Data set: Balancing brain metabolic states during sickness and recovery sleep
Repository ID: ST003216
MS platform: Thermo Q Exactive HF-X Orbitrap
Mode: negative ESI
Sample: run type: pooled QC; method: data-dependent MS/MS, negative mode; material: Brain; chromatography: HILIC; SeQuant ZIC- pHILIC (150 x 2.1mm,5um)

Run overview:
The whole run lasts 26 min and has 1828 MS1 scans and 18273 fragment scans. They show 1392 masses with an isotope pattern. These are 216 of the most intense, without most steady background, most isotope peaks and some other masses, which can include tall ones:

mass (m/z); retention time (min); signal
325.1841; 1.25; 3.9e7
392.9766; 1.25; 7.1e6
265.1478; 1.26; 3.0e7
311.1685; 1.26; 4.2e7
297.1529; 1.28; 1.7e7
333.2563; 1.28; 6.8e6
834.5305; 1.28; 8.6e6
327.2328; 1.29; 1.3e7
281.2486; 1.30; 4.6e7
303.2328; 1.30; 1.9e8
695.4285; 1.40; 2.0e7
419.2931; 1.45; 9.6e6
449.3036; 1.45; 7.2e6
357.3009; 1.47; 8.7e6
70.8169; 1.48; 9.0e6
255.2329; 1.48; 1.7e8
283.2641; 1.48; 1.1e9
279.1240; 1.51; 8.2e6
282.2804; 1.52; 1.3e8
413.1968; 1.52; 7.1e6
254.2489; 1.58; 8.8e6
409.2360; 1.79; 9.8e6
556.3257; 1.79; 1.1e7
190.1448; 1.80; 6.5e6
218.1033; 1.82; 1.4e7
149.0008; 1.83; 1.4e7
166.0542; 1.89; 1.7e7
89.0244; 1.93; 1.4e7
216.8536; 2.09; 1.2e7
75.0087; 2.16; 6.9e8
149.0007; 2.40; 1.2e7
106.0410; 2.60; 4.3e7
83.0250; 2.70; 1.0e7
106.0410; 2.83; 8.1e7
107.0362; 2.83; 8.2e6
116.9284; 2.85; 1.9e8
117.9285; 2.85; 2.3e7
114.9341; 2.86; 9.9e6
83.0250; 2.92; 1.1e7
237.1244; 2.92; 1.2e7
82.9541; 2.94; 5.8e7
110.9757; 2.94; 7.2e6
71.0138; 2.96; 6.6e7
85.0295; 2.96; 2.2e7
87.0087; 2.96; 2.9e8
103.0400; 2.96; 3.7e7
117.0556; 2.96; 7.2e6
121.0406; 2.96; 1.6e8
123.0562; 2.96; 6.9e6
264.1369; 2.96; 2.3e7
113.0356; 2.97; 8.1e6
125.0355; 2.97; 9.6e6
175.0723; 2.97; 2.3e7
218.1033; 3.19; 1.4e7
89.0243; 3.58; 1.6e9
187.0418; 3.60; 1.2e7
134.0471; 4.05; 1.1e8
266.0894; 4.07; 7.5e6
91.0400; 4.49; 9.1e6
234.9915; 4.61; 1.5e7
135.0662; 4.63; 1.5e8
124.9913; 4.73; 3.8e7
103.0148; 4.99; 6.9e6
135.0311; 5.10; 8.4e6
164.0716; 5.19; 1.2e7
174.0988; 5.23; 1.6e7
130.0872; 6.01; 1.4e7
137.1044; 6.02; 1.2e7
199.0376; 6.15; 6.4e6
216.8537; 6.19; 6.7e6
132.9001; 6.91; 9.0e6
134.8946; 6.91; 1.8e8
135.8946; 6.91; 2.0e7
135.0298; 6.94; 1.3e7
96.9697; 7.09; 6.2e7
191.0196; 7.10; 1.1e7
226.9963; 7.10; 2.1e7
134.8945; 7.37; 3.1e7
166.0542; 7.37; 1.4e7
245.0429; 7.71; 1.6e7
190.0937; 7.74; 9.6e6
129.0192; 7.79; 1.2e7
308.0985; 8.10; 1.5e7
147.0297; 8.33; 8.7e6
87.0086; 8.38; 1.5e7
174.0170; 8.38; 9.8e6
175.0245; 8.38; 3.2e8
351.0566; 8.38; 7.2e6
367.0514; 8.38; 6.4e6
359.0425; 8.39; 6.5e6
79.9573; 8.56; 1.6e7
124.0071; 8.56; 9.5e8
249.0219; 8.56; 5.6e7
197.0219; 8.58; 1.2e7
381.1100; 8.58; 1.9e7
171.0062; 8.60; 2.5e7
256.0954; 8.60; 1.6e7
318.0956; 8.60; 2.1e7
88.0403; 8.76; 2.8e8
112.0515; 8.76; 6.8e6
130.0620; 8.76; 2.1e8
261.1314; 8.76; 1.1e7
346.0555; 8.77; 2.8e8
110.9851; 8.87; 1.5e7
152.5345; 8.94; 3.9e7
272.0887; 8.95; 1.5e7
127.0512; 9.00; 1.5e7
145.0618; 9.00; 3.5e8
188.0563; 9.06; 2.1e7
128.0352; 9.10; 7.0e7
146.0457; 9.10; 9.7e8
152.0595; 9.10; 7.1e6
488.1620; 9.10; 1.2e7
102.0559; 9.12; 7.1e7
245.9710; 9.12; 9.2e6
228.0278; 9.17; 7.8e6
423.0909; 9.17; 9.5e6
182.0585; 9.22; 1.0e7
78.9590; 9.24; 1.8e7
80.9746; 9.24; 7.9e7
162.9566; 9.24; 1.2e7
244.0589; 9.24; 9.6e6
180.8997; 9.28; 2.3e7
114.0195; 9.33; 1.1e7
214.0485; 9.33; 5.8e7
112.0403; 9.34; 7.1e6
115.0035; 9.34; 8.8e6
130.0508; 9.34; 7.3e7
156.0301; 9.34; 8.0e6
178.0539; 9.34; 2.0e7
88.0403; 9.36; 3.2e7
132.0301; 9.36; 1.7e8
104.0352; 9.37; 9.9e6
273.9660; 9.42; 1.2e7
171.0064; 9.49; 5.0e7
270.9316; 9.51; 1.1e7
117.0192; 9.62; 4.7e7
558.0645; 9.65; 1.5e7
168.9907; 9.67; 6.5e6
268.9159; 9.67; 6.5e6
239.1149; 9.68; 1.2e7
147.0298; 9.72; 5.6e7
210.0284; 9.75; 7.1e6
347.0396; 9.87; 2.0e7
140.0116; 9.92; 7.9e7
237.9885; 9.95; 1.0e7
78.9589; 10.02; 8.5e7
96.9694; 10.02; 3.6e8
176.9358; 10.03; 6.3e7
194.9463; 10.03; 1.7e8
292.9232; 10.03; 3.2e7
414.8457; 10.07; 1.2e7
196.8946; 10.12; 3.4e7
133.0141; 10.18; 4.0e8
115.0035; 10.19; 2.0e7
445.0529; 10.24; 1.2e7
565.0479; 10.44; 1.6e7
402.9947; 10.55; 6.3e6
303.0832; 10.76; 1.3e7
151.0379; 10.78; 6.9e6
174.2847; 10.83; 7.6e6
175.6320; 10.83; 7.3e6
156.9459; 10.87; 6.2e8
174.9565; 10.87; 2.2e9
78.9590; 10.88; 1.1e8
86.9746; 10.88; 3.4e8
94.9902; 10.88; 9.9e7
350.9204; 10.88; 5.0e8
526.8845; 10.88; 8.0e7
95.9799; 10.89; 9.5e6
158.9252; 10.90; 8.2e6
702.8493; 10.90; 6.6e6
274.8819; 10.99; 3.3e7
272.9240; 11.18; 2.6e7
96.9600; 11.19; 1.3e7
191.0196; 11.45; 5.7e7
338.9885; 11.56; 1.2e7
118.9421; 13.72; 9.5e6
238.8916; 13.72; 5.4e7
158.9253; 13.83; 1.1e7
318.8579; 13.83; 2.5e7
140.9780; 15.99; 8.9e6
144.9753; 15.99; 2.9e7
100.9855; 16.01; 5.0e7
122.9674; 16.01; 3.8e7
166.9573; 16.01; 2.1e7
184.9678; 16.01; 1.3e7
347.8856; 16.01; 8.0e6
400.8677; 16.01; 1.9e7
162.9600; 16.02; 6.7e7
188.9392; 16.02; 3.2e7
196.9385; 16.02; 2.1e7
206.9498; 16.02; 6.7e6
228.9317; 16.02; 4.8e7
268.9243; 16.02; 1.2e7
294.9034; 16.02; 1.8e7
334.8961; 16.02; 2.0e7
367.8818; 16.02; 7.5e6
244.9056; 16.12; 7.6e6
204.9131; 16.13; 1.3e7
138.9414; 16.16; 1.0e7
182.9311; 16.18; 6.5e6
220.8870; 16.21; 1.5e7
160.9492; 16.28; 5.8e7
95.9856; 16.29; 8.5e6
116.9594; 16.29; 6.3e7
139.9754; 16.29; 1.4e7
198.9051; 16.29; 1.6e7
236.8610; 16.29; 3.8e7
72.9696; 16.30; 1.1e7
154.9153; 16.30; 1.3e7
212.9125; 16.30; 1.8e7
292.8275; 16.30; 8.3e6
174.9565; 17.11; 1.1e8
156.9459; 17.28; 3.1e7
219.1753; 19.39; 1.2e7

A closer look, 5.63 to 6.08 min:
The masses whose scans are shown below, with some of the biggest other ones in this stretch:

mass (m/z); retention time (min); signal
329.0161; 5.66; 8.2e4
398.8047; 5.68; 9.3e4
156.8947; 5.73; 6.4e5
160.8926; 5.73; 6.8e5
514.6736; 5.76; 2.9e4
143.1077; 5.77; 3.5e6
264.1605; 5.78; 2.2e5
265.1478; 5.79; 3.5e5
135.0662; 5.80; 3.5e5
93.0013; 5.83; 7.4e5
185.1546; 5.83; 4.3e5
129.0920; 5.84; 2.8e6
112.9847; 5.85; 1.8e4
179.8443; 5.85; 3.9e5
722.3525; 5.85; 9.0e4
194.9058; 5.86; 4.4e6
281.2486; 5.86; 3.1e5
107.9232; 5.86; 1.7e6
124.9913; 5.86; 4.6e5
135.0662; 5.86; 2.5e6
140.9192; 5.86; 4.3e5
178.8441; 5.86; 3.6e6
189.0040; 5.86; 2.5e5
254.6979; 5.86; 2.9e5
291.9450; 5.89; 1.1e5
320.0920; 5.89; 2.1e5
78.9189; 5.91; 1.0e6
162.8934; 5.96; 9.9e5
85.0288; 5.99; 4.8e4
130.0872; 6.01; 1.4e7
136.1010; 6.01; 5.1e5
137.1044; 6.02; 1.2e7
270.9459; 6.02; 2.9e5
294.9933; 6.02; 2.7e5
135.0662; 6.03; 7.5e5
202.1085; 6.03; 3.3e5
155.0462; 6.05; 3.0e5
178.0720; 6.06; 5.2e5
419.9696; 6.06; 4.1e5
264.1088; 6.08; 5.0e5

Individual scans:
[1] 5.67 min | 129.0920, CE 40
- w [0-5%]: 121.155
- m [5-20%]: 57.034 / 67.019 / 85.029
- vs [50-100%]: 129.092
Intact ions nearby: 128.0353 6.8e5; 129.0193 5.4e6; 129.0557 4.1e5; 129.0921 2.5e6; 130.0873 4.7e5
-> C7H13O2-; most likely C7H14O2 as [M-H]-. No structure assigned. Likely class: Fatty Acyls.
Assigned peaks:
57.034 C3H5O- (loss of C4H8O)
67.019 C4H3O-
85.029 C4H5O2- (loss of C3H8)
129.092 C7H13O2- precursor

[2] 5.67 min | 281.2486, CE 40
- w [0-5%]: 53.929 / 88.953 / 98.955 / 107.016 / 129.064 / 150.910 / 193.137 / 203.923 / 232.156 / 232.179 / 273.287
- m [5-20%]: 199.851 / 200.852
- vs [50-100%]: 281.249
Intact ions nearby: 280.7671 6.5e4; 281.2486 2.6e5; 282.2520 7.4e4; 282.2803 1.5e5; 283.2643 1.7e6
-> Ion formula probably C18H33O2-.

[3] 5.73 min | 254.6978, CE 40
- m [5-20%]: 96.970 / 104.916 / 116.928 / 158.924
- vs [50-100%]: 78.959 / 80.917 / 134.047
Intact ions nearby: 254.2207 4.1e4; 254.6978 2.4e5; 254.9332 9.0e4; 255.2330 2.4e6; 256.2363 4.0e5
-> Likely inorganic or metal-containing ion.

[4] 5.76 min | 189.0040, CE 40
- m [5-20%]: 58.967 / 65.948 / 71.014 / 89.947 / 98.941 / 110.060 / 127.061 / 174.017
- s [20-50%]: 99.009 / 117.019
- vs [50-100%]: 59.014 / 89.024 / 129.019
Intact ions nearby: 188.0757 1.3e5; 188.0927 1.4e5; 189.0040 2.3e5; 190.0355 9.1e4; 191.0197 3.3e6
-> C6H5O7-; most likely C6H6O7 as [M-H]-. No structure assigned.
Chance of each structure for C6H6O7 [M-H]-:
Oxalosuccinic acid, O=C(O)CC(C(=O)O)C(=O)C(=O)O, p=0.10
4-oxalooxy-4-oxobutanoic acid, O=C(O)CCC(=O)OC(=O)C(=O)O, p=0.08
none of these, p=0.82
Assigned peaks:
59.014 C2H3O2- (loss of C4H2O5)
71.014 C3H3O2- (loss of C3H2O5)
89.024 C3H5O3- (loss of C3O4)
99.009 C4H3O3- (loss of C2H2O4)
117.019 C4H5O4- (loss of C2O3)

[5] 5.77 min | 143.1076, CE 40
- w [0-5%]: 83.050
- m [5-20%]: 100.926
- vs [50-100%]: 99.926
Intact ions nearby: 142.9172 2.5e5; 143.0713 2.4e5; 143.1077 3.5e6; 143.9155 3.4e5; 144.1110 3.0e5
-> C8H15O2-; most likely C8H16O2 as [M-H]-. No structure assigned. Much of the strong signal is not assigned to this ion.

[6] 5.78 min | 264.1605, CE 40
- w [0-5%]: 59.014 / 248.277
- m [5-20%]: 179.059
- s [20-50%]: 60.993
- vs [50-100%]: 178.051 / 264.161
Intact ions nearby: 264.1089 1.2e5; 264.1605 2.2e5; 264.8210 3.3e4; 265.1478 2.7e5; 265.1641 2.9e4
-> Ion formula probably C15H22NO3-.
Assigned peaks:
59.014 C2H3O2-
60.993 CHO3-
178.051 C9H8NO3- (loss of C6H14)
264.161 C15H22NO3- precursor

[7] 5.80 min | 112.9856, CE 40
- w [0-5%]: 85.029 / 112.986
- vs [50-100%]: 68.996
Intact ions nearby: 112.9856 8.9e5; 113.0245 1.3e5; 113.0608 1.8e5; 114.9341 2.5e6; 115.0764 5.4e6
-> Likely Trifluoroacetic acid, O=C(O)C(F)(F)F (C2HF3O2, [M-H]-).
Chance of each structure for C2HF3O2 [M-H]-:
Trifluoroacetic acid, O=C(O)C(F)(F)F, p=0.82
none of these, p=0.18
Assigned peaks:
68.996 CF3- (loss of CO2)
112.986 C2F3O2- precursor

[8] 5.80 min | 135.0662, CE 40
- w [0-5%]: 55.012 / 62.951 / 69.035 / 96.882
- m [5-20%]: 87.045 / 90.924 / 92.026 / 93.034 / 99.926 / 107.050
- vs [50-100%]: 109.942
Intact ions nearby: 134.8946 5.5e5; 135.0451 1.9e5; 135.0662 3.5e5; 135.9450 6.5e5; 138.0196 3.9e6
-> Composition C5H11O4-; not identified further. The spectrum may be mixed.

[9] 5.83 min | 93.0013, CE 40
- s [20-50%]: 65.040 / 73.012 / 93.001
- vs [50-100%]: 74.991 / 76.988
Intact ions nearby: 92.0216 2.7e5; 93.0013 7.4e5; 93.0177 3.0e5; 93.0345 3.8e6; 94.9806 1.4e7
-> Ion formula probably C2H5O2S-. This ion alone may not settle the call. The spectrum may be mixed.

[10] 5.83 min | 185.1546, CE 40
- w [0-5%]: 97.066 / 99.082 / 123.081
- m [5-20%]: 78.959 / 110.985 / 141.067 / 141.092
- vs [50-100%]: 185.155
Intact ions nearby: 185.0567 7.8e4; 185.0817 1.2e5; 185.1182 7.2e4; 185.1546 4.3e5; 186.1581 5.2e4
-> C11H21O2-; most likely C11H22O2 as [M-H]-. No structure assigned.

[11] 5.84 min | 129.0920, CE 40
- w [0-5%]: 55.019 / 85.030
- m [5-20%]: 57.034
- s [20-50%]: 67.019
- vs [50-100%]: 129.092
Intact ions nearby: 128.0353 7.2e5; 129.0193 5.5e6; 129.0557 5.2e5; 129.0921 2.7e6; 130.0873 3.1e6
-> C7H13O2-; most likely C7H14O2 as [M-H]-. No structure assigned. The spectrum may be mixed.
Assigned peaks:
55.019 C3H3O- (loss of C4H10O)
57.034 C3H5O- (loss of C4H8O)
67.019 C4H3O-
85.030 C4H5O2- (loss of C3H8)
129.092 C7H13O2- precursor

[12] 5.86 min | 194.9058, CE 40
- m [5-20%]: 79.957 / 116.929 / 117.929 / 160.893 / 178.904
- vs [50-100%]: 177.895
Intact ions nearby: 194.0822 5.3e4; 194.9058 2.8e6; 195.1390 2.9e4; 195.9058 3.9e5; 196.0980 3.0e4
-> Likely inorganic or metal-containing ion.

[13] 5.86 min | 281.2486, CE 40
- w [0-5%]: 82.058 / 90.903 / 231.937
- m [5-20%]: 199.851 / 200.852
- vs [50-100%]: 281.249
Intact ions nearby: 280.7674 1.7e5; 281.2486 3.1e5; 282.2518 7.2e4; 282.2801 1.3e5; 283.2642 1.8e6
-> Composition C18H33O2-; not identified further.

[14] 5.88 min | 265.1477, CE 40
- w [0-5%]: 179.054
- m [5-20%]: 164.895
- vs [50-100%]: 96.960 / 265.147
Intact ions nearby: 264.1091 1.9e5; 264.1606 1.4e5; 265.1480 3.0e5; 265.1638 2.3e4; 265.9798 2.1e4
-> C12H25O4S-; most likely C12H26O4S as [M-H]-. No structure assigned. Likely class: Organic sulfuric acids and derivatives.
Chance of each structure for C12H26O4S [M-H]-:
Dodecyl sulfate, CCCCCCCCCCCCOS(=O)(=O)O, p=0.25
dodecan-5-yl hydrogen sulfate, CCCCCCCC(CCCC)OS(=O)(=O)O, p=0.06
dodecan-6-yl hydrogen sulfate, CCCCCCC(CCCCC)OS(=O)(=O)O, p=0.06
7-methylundecyl hydrogen sulfate, CCCCC(C)CCCCCCOS(=O)(=O)O, p=0.05
none of these, p=0.58
Assigned peaks:
96.960 HO4S- (loss of C12H24)
265.147 C12H25O4S- precursor

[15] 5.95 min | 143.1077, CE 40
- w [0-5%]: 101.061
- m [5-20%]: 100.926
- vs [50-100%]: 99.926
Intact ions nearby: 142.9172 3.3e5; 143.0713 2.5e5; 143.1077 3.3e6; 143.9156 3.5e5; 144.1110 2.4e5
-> C8H15O2-; most likely C8H16O2 as [M-H]-. No structure assigned. Much of the strong signal is not assigned to this ion.

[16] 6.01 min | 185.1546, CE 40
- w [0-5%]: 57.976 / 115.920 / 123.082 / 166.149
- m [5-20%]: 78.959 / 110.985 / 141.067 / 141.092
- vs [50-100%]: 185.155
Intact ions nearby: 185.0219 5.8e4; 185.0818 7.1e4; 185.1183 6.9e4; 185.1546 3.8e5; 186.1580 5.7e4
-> C11H21O2-; most likely C11H22O2 as [M-H]-. No structure assigned.

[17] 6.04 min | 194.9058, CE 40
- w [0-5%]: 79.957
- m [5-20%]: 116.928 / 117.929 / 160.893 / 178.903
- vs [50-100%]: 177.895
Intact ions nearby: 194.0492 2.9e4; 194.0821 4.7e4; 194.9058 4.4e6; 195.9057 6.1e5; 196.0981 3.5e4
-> Likely inorganic or metal-containing ion.

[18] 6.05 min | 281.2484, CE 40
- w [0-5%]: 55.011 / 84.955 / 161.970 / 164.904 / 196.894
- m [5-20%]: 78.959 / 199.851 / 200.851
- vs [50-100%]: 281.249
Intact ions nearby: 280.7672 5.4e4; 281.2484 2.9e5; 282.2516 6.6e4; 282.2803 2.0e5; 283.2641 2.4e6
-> Ion formula probably C18H33O2-.

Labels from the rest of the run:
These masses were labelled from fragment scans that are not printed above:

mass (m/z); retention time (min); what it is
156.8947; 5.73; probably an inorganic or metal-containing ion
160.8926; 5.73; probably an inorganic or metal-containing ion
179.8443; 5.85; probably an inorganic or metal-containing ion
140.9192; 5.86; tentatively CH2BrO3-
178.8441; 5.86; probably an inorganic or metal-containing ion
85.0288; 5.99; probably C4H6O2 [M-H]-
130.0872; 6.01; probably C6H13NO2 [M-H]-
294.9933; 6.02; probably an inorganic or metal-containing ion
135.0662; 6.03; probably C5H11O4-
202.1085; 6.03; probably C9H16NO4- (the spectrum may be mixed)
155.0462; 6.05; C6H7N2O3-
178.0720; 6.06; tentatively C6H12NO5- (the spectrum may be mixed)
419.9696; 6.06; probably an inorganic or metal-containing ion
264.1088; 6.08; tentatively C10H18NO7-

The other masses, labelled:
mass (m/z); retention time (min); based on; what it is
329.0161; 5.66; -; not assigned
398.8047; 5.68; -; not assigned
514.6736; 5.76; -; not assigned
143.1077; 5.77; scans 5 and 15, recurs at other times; probably C8H16O2 [M-H]- (the spectrum may be mixed) (perhaps background, or a peak's tail)
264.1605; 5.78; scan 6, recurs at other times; tentatively C15H22NO3- (perhaps background, or a peak's tail)
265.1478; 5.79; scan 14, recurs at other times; probably C12H26O4S [M-H]- (perhaps background, or a peak's tail)
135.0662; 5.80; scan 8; probably C5H11O4- (the spectrum may be mixed)
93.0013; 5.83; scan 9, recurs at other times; tentatively C2H5O2S- (the spectrum may be mixed) (perhaps background, or a peak's tail)
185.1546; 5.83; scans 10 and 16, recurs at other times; probably C11H22O2 [M-H]- (perhaps background, or a peak's tail)
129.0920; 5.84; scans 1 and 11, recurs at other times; probably C7H14O2 [M-H]- (perhaps background, or a peak's tail)
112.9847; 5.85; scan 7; likely Trifluoroacetic acid, C2HF3O2 [M-H]-, usually a lab contaminant
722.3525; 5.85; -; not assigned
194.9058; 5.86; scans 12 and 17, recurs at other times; probably an inorganic or metal-containing ion (perhaps background, or a peak's tail)
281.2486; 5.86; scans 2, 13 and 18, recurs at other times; tentatively C18H33O2- (perhaps background, or a peak's tail)
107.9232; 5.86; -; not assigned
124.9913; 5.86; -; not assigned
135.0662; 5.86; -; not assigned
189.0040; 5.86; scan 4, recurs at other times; probably C6H6O7 [M-H]- (perhaps background, or a peak's tail)
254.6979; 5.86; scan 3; probably an inorganic or metal-containing ion
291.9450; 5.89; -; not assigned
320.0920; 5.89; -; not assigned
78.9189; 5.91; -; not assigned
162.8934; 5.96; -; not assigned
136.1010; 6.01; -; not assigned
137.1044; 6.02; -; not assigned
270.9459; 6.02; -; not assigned